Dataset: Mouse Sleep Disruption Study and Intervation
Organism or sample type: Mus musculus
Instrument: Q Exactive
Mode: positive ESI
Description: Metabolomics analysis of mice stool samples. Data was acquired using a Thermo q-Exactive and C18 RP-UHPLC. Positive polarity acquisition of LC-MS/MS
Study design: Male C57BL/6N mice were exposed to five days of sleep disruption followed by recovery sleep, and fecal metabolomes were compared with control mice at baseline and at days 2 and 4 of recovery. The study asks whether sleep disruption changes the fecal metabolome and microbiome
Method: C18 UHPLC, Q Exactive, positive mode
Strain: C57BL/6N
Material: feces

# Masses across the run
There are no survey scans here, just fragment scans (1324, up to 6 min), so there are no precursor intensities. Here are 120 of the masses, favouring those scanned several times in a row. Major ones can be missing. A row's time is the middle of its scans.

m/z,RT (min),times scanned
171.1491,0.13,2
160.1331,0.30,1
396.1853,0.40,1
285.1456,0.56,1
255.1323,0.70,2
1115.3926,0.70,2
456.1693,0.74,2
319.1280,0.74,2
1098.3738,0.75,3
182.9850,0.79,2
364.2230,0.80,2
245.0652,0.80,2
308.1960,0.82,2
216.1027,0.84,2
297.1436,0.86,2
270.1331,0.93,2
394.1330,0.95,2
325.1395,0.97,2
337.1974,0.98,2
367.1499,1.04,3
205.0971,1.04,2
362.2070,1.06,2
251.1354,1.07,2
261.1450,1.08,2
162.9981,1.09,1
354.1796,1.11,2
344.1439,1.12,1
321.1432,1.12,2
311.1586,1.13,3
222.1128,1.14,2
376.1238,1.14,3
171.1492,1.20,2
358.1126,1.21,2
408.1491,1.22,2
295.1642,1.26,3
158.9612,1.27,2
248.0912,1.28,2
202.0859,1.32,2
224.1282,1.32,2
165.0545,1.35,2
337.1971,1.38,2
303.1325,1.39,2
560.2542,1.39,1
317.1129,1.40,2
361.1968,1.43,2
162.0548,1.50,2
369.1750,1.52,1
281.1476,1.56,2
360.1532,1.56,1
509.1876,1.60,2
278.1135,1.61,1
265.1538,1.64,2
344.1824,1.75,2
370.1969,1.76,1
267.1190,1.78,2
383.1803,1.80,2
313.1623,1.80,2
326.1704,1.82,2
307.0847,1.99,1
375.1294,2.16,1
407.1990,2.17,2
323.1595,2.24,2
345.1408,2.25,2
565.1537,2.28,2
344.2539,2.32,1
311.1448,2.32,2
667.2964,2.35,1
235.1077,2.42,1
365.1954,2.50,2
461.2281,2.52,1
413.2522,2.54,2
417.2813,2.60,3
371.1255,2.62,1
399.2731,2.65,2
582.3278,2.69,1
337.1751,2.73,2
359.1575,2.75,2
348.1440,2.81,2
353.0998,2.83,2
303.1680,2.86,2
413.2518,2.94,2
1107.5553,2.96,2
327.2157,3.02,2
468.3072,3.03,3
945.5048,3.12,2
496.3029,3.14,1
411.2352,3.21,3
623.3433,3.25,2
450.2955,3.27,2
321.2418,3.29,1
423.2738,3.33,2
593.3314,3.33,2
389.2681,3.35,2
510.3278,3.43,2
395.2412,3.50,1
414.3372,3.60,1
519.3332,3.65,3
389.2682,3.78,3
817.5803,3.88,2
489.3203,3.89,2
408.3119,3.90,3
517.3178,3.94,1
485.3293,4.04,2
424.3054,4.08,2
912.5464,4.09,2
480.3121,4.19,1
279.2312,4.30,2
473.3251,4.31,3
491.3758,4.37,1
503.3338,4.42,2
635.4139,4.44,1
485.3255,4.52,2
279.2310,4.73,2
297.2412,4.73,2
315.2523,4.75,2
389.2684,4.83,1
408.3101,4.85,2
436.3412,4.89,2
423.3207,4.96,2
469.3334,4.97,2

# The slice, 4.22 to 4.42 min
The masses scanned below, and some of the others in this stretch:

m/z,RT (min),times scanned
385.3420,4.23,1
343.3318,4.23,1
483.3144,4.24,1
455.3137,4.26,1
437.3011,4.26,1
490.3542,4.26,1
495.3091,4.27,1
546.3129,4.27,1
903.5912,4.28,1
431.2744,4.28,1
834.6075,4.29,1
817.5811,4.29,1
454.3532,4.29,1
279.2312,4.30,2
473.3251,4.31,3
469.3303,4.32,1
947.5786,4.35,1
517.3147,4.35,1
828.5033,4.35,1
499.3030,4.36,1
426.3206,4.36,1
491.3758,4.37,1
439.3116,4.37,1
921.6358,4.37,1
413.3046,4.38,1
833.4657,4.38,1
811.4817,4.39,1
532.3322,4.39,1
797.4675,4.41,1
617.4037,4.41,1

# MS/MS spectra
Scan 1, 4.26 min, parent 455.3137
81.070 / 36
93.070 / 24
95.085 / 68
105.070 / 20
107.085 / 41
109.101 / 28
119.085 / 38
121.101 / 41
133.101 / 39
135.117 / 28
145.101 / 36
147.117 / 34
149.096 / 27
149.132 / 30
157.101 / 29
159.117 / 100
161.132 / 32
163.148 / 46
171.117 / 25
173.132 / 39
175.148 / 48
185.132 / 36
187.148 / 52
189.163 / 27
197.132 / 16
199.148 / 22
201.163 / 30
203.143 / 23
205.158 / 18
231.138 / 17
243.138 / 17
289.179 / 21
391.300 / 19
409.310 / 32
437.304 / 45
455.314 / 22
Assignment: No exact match. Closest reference: Asiatic Acid, CC1CCC2(C(=O)O)CCC3(C)C(=CCC4C5(C)CC(O)C(O)C(C)(CO)C5CCC43C)C2C1C ([M+H-H2O]+ 471.3469), shifted by -16.0313 (-CH4). That gives C29H43O4+. The scaffold is a hypothesis.
Peak assignments:
81.070: C6H9+
93.070: C7H9+
95.085: C7H11+
105.070: C8H9+
107.085: C8H11+
109.101: C8H13+
119.085: C9H11+
121.101: C9H13+
133.101: C10H13+
135.117: C10H15+
145.101: C11H13+
147.117: C11H15+
149.132: C11H17+
157.101: C12H13+
159.117: C12H15+
161.132: C12H17+
163.148: C12H19+
171.117: C13H15+
173.132: C13H17+
175.148: C13H19+
185.132: C14H17+
187.148: C14H19+
189.163: C14H21+
197.132: C15H17+
199.148: C15H19+
201.163: C15H21+
203.143: C14H19O+
205.158: C14H21O+
231.138: C15H19O2+
391.300: C28H39O+ loss of CH2O2 + H2O
409.310: C28H41O2+ loss of CH2O2
437.304: C29H41O3+ loss of H2O
455.314: precursor

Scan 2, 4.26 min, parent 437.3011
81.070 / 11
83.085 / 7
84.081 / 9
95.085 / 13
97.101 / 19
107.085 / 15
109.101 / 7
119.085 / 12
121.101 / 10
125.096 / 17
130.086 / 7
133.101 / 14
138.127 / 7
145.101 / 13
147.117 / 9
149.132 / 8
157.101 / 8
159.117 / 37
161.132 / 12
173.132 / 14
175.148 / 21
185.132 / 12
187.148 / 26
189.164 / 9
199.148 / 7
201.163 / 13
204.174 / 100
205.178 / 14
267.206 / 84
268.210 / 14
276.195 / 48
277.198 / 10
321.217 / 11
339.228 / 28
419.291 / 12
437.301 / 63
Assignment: Best ion formula, uncertain: C24H41N2O5+. This scan alone may not settle the call. (p = 0.87).
Peak assignments:
81.070: C6H9+
83.085: C6H11+
84.081: C5H10N+
95.085: C7H11+
97.101: C7H13+
107.085: C8H11+
109.101: C8H13+
119.085: C9H11+
121.101: C9H13+
125.096: C8H13O+
130.086: C6H12NO2+
133.101: C10H13+
138.127: C9H16N+
145.101: C11H13+
147.117: C11H15+
149.132: C11H17+
157.101: C12H13+
159.117: C12H15+
161.132: C12H17+
173.132: C13H17+
175.148: C13H19+
185.132: C14H17+
187.148: C14H19+
189.164: C14H21+
199.148: C15H19+
201.163: C15H21+
204.174: C14H22N+
267.206: C15H27N2O2+
276.195: C17H26NO2+
321.217: C18H29N2O3+
339.228: C18H31N2O4+ loss of C6H10O
419.291: C24H39N2O4+ loss of H2O
437.301: precursor

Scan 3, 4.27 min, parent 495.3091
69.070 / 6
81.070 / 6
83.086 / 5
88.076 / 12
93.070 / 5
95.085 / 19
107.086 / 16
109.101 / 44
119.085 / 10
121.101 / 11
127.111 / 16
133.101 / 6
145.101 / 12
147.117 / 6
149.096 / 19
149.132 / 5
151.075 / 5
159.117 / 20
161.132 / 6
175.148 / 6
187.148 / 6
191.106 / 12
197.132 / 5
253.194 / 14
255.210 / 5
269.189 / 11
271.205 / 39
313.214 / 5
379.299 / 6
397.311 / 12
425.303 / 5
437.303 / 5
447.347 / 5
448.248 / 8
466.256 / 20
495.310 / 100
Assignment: Best ion formula, uncertain: C29H44NaO5+. (p = 0.74).
Peak assignments:
69.070: C5H9+
81.070: C6H9+
83.086: C6H11+
93.070: C7H9+
95.085: C7H11+
107.086: C8H11+
109.101: C8H13+
119.085: C9H11+
121.101: C9H13+
127.111: C8H15O+
133.101: C10H13+
145.101: C11H13+
147.117: C11H15+
149.096: C10H13O+
149.132: C11H17+
151.075: C9H11O2+
159.117: C12H15+
161.132: C12H17+
175.148: C13H19+
187.148: C14H19+
191.106: C12H15O2+
197.132: C15H17+
397.311: C27H41O2+ loss of C2H3NaO3
495.310: precursor

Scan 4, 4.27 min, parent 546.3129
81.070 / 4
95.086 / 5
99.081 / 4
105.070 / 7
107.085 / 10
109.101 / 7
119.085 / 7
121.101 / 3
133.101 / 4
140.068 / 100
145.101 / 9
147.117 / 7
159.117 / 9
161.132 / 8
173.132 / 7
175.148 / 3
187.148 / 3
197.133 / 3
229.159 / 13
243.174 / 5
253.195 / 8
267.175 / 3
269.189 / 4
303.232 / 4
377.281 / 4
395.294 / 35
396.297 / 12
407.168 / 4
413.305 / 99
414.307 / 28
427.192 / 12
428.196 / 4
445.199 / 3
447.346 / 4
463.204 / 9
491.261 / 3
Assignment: Best ion formula, uncertain: C27H48NO8S+.

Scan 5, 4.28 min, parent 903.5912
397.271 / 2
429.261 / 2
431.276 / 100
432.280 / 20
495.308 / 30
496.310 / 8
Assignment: Best ion formula, uncertain: C50H83N2O12+. Another ion of the same compound would help confirm this. (p = 0.68)

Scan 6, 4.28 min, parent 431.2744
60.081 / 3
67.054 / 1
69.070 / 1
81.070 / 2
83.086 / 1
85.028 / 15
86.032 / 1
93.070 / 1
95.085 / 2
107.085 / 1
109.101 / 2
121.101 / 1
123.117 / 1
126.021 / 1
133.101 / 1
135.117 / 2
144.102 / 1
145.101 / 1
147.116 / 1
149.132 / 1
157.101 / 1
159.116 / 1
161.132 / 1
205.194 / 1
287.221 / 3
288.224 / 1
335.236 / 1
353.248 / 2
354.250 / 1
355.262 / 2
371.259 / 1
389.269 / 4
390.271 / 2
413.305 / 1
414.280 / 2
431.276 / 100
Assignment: Tentatively Muricholic acid, CC(CCC(=O)O)C1CCC2C3C(O)C(O)C4CC(O)CCC4(C)C3CCC12C or a related isomer (C24H40O5, [M+Na]+). This scan alone may not settle the call. (p = 0.53).
Candidates for C24H40O5 [M+Na]+, with the chance of each:
Muricholic acid, CC(CCC(=O)O)C1CCC2C3C(O)C(O)C4CC(O)CCC4(C)C3CCC12C: 9%
3alpha,11beta,12beta-Trihydroxy-5beta-cholan-24-oic Acid, CC(CCC(=O)O)C1CCC2C3CCC4CC(O)CCC4(C)C3C(O)C(O)C12C: 5%
1,3,12-Trihydroxycholan-24-oic acid, CC(CCC(=O)O)C1CCC2C3CCC4CC(O)CC(O)C4(C)C3CC(O)C12C: 4%
other: 82%
Peak assignments:
67.054: C5H7+
69.070: C5H9+
81.070: C6H9+
83.086: C6H11+
85.028: C4H5O2+
93.070: C7H9+
95.085: C7H11+
107.085: C8H11+
109.101: C8H13+
121.101: C9H13+
123.117: C9H15+
133.101: C10H13+
135.117: C10H15+
145.101: C11H13+
147.116: C11H15+
149.132: C11H17+
157.101: C12H13+
159.116: C12H15+
161.132: C12H17+
205.194: C15H25+
287.221: C16H31O4+
353.248: C24H33O2+
371.259: C24H35O3+
389.269: C24H37O4+
431.276: precursor

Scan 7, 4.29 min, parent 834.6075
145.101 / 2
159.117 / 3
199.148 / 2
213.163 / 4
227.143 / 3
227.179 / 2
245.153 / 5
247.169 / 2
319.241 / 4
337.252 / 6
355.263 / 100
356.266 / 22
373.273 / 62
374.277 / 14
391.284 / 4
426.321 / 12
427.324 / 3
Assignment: The ion is C48H84NO10+. (p = 0.95).
Peak assignments:
213.163: C16H21+
245.153: C16H21O2+
337.252: C24H33O+
355.263: C24H35O2+
373.273: C24H37O3+
426.321: C24H44NO5+

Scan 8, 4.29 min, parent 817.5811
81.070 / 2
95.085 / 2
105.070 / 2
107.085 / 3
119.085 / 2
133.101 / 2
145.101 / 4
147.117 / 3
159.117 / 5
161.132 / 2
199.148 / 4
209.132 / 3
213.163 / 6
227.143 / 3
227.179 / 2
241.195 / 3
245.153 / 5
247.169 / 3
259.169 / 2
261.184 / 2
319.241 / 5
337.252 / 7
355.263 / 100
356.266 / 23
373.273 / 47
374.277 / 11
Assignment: The ion is C48H81O10+. (p = 1.00). Class: Steroids and steroid derivatives.
Peak assignments:
159.117: C12H15+
213.163: C16H21+
245.153: C16H21O2+
319.241: C24H31+
337.252: C24H33O+
355.263: C24H35O2+
373.273: C24H37O3+

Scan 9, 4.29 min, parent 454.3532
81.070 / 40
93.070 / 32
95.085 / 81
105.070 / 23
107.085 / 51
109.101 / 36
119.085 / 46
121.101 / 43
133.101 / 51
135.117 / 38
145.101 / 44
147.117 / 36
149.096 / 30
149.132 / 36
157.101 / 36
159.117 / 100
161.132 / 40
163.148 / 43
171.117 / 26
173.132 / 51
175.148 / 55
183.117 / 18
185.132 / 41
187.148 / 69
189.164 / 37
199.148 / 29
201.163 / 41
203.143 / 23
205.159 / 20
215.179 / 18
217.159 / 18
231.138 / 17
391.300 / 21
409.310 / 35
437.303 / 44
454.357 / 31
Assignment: Best ion formula, uncertain: C26H48NO5+. (p = 0.88).
Candidates for C26H44O5 [M+NH4]+, with the chance of each:
CCC1C(O)C2C3CCC(C(C)CCC(=O)O)C3(C)CC(O)C2C2(C)CCC(O)CC12: 9%
CCOC(=O)CCC(C)C1CCC2C3C(O)C(O)C4CC(O)CCC4(C)C3CCC12C: 7%
other: 84%
Peak assignments:
81.070: C6H9+
93.070: C7H9+
95.085: C7H11+
105.070: C8H9+
107.085: C8H11+
109.101: C8H13+
119.085: C9H11+
121.101: C9H13+
133.101: C10H13+
135.117: C10H15+
145.101: C11H13+
147.117: C11H15+
149.096: C10H13O+
149.132: C11H17+
157.101: C12H13+
159.117: C12H15+
161.132: C12H17+
163.148: C12H19+
171.117: C13H15+
173.132: C13H17+
175.148: C13H19+
183.117: C14H15+
185.132: C14H17+
187.148: C14H19+
189.164: C14H21+
199.148: C15H19+
201.163: C15H21+
203.143: C14H19O+
205.159: C14H21O+
215.179: C16H23+
217.159: C15H21O+
231.138: C15H19O2+
454.357: precursor

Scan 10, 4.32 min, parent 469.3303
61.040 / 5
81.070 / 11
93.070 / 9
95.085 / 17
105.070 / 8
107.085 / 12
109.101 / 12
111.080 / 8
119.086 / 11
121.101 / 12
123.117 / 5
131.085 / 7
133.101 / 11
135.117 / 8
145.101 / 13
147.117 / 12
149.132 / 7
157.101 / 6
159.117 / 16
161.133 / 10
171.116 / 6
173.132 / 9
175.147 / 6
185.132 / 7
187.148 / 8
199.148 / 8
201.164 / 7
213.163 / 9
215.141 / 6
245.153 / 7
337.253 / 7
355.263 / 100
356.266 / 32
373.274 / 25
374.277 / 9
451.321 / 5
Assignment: Best ion formula, uncertain: C30H45O4+. (p = 0.70).
Peak assignments:
81.070: C6H9+
93.070: C7H9+
95.085: C7H11+
105.070: C8H9+
107.085: C8H11+
109.101: C8H13+
111.080: C7H11O+
119.086: C9H11+
121.101: C9H13+
123.117: C9H15+
131.085: C10H11+
133.101: C10H13+
135.117: C10H15+
145.101: C11H13+
147.117: C11H15+
149.132: C11H17+
157.101: C12H13+
159.117: C12H15+
161.133: C12H17+
171.116: C13H15+
173.132: C13H17+
175.147: C13H19+
185.132: C14H17+
187.148: C14H19+
199.148: C15H19+
201.164: C15H21+
213.163: C16H21+
245.153: C16H21O2+
337.253: C24H33O+
355.263: C24H35O2+
373.274: C24H37O3+ loss of C6H8O
451.321: C30H43O3+ loss of H2O

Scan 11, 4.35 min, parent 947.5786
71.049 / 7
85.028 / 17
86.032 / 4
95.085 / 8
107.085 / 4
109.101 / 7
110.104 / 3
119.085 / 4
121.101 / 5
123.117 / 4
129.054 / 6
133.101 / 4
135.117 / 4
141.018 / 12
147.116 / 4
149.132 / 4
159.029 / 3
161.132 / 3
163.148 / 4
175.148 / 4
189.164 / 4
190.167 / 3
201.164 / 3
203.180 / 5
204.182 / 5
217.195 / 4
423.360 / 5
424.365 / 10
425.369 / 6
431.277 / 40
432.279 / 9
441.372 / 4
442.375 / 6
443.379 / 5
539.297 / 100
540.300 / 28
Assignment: Low-mass fragments fit 109.101 C8H13+, 95.085 C7H11+, 85.028 C4H5O2+.

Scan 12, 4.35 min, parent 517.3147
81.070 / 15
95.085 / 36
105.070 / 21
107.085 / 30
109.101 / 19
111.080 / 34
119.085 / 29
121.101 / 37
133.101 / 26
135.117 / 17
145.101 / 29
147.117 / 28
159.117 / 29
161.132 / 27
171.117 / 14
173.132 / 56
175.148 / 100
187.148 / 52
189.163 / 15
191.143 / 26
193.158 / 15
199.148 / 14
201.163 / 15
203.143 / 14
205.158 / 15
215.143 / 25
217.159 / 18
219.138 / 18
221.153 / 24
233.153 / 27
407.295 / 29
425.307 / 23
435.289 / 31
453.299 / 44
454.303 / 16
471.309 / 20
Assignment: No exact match. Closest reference: ilexgeninA, CC1CCC2(C(=O)O)CCC3(C)C(=CCC4C5(C)CCC(O)C(C)(C(=O)O)C5CCC43C)C2C1(C)O ([M+H]+ 503.3367), shifted by +13.9793 (+O -H2). Formula C30H44O7, [M+H]+. Suggests CH2 oxidized to a carbonyl. Treat the relationship as a lead only.
Peak assignments:
81.070: C6H9+
95.085: C7H11+
105.070: C8H9+
107.085: C8H11+
109.101: C8H13+
119.085: C9H11+
121.101: C9H13+
133.101: C10H13+
135.117: C10H15+
145.101: C11H13+
147.117: C11H15+
159.117: C12H15+
161.132: C12H17+
171.117: C13H15+
173.132: C13H17+
175.148: C13H19+
187.148: C14H19+
189.163: C14H21+
191.143: C13H19O+
193.158: C13H21O+
199.148: C15H19+
201.163: C15H21+
203.143: C14H19O+
215.143: C15H19O+
219.138: C14H19O2+
221.153: C14H21O2+
233.153: C15H21O2+
407.295: C28H39O2+
435.289: C29H39O3+
453.299: C29H41O4+ loss of CH2O2 + H2O

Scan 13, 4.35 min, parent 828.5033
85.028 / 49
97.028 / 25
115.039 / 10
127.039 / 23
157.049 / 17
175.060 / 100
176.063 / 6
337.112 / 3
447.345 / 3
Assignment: C43H74NO14+; most likely C43H70O14 as [M+NH4]+. No structure assigned. (p = 0.88).
Peak assignments:
85.028: C4H5O2+
97.028: C5H5O2+
115.039: C5H7O3+
127.039: C6H7O3+
157.049: C7H9O4+
175.060: C7H11O5+

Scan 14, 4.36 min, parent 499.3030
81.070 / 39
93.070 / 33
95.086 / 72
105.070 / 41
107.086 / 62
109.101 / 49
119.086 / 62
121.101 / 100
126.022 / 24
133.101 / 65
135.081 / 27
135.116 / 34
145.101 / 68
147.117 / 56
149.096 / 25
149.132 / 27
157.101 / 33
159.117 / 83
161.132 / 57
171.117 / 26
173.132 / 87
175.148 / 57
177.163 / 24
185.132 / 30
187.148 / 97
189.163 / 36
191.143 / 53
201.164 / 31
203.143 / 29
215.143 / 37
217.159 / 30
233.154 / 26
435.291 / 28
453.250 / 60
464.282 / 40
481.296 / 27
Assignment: Formula candidates: C25H43N2O8+ 0.14. Low-mass fragments fit 173.132 C13H17+, 171.117 C13H15+, 161.132 C12H17+, 159.117 C12H15+, 157.101 C12H13+, 149.132 C11H17+, 147.117 C11H15+, 145.101 C11H13+, 135.116 C10H15+, 133.101 C10H13+, 121.101 C9H13+, 119.086 C9H11+, 109.101 C8H13+, 107.086 C8H11+, 105.070 C8H9+, 95.086 C7H11+, 93.070 C7H9+, 81.070 C6H9+.

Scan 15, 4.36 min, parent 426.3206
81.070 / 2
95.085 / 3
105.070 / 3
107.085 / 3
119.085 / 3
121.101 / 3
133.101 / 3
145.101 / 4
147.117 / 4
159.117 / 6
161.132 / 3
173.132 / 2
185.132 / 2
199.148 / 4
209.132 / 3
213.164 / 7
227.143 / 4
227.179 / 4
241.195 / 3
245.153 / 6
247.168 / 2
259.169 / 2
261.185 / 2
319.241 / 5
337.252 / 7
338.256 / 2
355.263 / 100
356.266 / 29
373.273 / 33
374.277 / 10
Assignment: Comes out with scan 6, and together they fit one molecule, C24H40O5, as [M+Na]+ there and [M+NH4]+ here. Going by this scan only: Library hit: cholic acid; C24H40O5; [M+NH4]+; CC(CCC(=O)O)C1CCC2C3C(O)CC4CC(O)CCC4(C)C3CC(O)C12C.
Peak assignments:
81.070: C6H9+
95.085: C7H11+
105.070: C8H9+
107.085: C8H11+
119.085: C9H11+
121.101: C9H13+
133.101: C10H13+
145.101: C11H13+
147.117: C11H15+
159.117: C12H15+
161.132: C12H17+
173.132: C13H17+
185.132: C14H17+
199.148: C15H19+
209.132: C16H17+
213.164: C16H21+
227.143: C16H19O+
227.179: C17H23+
337.252: C24H33O+
355.263: C24H35O2+
373.273: C24H37O3+ loss of 2 H2O + NH3

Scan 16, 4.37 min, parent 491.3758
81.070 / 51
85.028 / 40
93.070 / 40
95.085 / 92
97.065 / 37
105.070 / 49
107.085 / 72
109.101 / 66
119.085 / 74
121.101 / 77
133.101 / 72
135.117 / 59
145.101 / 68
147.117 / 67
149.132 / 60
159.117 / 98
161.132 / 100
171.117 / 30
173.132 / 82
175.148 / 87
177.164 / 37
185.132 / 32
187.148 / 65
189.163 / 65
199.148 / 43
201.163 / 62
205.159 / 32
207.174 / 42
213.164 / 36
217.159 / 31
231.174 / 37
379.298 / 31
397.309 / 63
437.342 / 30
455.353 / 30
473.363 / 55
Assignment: C30H51O5+; most likely C30H50O5 as [M+H]+. No structure assigned. (p = 0.88).
Peak assignments:
81.070: C6H9+
85.028: C4H5O2+
93.070: C7H9+
95.085: C7H11+
97.065: C6H9O+
105.070: C8H9+
107.085: C8H11+
109.101: C8H13+
119.085: C9H11+
121.101: C9H13+
133.101: C10H13+
135.117: C10H15+
145.101: C11H13+
147.117: C11H15+
149.132: C11H17+
159.117: C12H15+
161.132: C12H17+
171.117: C13H15+
173.132: C13H17+
175.148: C13H19+
177.164: C13H21+
185.132: C14H17+
187.148: C14H19+
189.163: C14H21+
199.148: C15H19+
201.163: C15H21+
205.159: C14H21O+
207.174: C14H23O+
213.164: C16H21+
217.159: C15H21O+
231.174: C16H23O+
379.298: C27H39O+
397.309: C27H41O2+
437.342: C30H45O2+ loss of 3 H2O
455.353: C30H47O3+ loss of 2 H2O
473.363: C30H49O4+ loss of H2O

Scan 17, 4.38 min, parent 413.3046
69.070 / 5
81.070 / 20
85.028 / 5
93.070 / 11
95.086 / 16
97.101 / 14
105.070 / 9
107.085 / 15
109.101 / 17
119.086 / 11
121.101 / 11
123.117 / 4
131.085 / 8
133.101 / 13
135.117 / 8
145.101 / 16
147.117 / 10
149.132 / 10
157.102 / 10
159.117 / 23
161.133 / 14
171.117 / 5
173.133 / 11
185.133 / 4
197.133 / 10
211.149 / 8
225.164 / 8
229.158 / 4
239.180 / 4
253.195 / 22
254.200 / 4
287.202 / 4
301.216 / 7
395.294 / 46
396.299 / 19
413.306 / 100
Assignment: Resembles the [M+H-2H2O]+ spectrum of trihydroxycholestanoic acid (CC(CCCC(C)C1CCC2C3C(O)CC4CC(O)CCC4(C)C3CC(O)C12C)C(=O)O, m/z 415.3207); the precursor differs by -H2. Ion formula C27H41O3+. The link is tentative.
Peak assignments:
93.070: C7H9+
95.086: C7H11+
105.070: C8H9+
107.085: C8H11+
109.101: C8H13+
119.086: C9H11+
121.101: C9H13+
123.117: C9H15+
131.085: C10H11+
133.101: C10H13+
135.117: C10H15+
145.101: C11H13+
147.117: C11H15+
149.132: C11H17+
157.102: C12H13+
159.117: C12H15+
161.133: C12H17+
171.117: C13H15+
173.133: C13H17+
185.133: C14H17+
197.133: C15H17+
211.149: C16H19+
225.164: C17H21+
239.180: C18H23+
253.195: C19H25+
287.202: C19H27O2+
301.216: C20H29O2+
395.294: C27H39O2+ loss of H2O
413.306: precursor

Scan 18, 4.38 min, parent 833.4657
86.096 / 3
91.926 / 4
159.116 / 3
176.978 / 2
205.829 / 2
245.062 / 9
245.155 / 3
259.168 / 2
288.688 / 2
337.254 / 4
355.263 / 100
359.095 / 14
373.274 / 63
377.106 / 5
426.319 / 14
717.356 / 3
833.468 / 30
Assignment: C43H70NaO14+; most likely C43H70O14 as [M+Na]+. No structure assigned. Another ion of the same compound would help confirm this. (p = 0.92).
Peak assignments:
245.062: C8H14NaO7+
337.254: C24H33O+
355.263: C24H35O2+
373.274: C24H37O3+
833.468: precursor

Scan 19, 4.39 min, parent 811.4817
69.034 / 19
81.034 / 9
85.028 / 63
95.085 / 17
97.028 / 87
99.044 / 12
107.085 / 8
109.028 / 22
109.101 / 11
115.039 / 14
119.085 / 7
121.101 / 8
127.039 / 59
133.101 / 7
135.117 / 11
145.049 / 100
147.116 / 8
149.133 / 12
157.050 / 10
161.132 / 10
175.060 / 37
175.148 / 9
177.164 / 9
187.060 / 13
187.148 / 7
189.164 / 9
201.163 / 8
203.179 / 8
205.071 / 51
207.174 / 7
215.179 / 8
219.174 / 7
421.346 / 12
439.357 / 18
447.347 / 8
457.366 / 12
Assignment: Appears at about the same time as scan 18, and the two masses fit one molecule, C43H70O14, as [M+Na]+ there and [M+H]+ here. That would make the ion C43H71O14+.
Peak assignments:
69.034: C4H5O+
81.034: C5H5O+
85.028: C4H5O2+
95.085: C7H11+
97.028: C5H5O2+
99.044: C5H7O2+
107.085: C8H11+
109.028: C6H5O2+
109.101: C8H13+
115.039: C5H7O3+
119.085: C9H11+
121.101: C9H13+
127.039: C6H7O3+
133.101: C10H13+
135.117: C10H15+
145.049: C6H9O4+
147.116: C11H15+
149.133: C11H17+
157.050: C7H9O4+
161.132: C12H17+
175.060: C7H11O5+
175.148: C13H19+
177.164: C13H21+
187.060: C8H11O5+
187.148: C14H19+
189.164: C14H21+
201.163: C15H21+
203.179: C15H23+
205.071: C8H13O6+
207.174: C14H23O+
215.179: C16H23+
219.174: C15H23O+
421.346: C30H45O+
439.357: C30H47O2+
447.347: C28H47O4+
457.366: C30H49O3+

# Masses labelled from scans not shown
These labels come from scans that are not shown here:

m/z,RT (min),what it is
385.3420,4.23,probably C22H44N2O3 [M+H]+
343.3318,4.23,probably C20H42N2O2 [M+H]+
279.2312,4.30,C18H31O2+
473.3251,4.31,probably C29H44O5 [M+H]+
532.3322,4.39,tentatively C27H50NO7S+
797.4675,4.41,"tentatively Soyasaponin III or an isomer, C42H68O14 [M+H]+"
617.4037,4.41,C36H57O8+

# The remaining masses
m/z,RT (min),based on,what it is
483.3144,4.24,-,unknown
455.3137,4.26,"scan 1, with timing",probably [M+H-H2O]+ of the molecule that gives 473.3251 (C29H44O5)
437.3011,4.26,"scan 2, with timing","tentatively C24H41N2O5+, though it may just be [M+H-2H2O]+ of the molecule that gives 473.3251 (C29H44O5)"
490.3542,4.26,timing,probably [M+NH4]+ of the molecule that gives 473.3251 (C29H44O5)
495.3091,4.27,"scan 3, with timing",probably [M+Na]+ of the molecule that gives 473.3251 (C29H44O5)
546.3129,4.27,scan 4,tentatively C27H48NO8S+
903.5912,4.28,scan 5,tentatively C50H83N2O12+
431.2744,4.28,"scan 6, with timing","tentatively Muricholic acid or an isomer, C24H40O5 [M+Na]+, though it may just be [M+Na]+ of the molecule that gives 426.3206 (putatively cholic acid)"
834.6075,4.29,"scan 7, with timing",probably [2M+NH4]+ of the molecule that gives 426.3206 (putatively cholic acid)
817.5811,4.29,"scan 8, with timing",probably [2M+H]+ of the molecule that gives 426.3206 (putatively cholic acid)
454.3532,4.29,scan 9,tentatively C26H48NO5+
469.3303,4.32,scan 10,tentatively C30H45O4+
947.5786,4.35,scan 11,unknown
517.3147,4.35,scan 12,probably C30H44O7 [M+H]+
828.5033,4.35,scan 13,probably C43H70O14 [M+NH4]+
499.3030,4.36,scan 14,unknown
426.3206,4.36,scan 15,"putatively cholic acid, C24H40O5 [M+NH4]+"
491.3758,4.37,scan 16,probably C30H50O5 [M+H]+
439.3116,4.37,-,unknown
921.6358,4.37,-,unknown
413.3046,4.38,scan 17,C27H41O3+
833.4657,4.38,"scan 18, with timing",probably [M+Na]+ of the molecule that gives 811.4817 (C43H70O14)
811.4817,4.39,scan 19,probably C43H70O14 [M+H]+

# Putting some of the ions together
- At 4.31 min, 4 masses probably come from one molecule, C29H44O5: 473.3251 [M+H]+, 495.3091 [M+Na]+, 490.3542 [M+NH4]+ and 455.3137 [M+H-H2O]+.
- At 4.36 min, 3 masses probably come from one molecule, putatively cholic acid (C24H40O5): 426.3206 [M+NH4]+, 817.5811 [2M+H]+ and 834.6075 [2M+NH4]+.
- At 4.39 min, 2 masses probably come from one molecule, C43H70O14: 811.4817 [M+H]+ and 833.4657 [M+Na]+.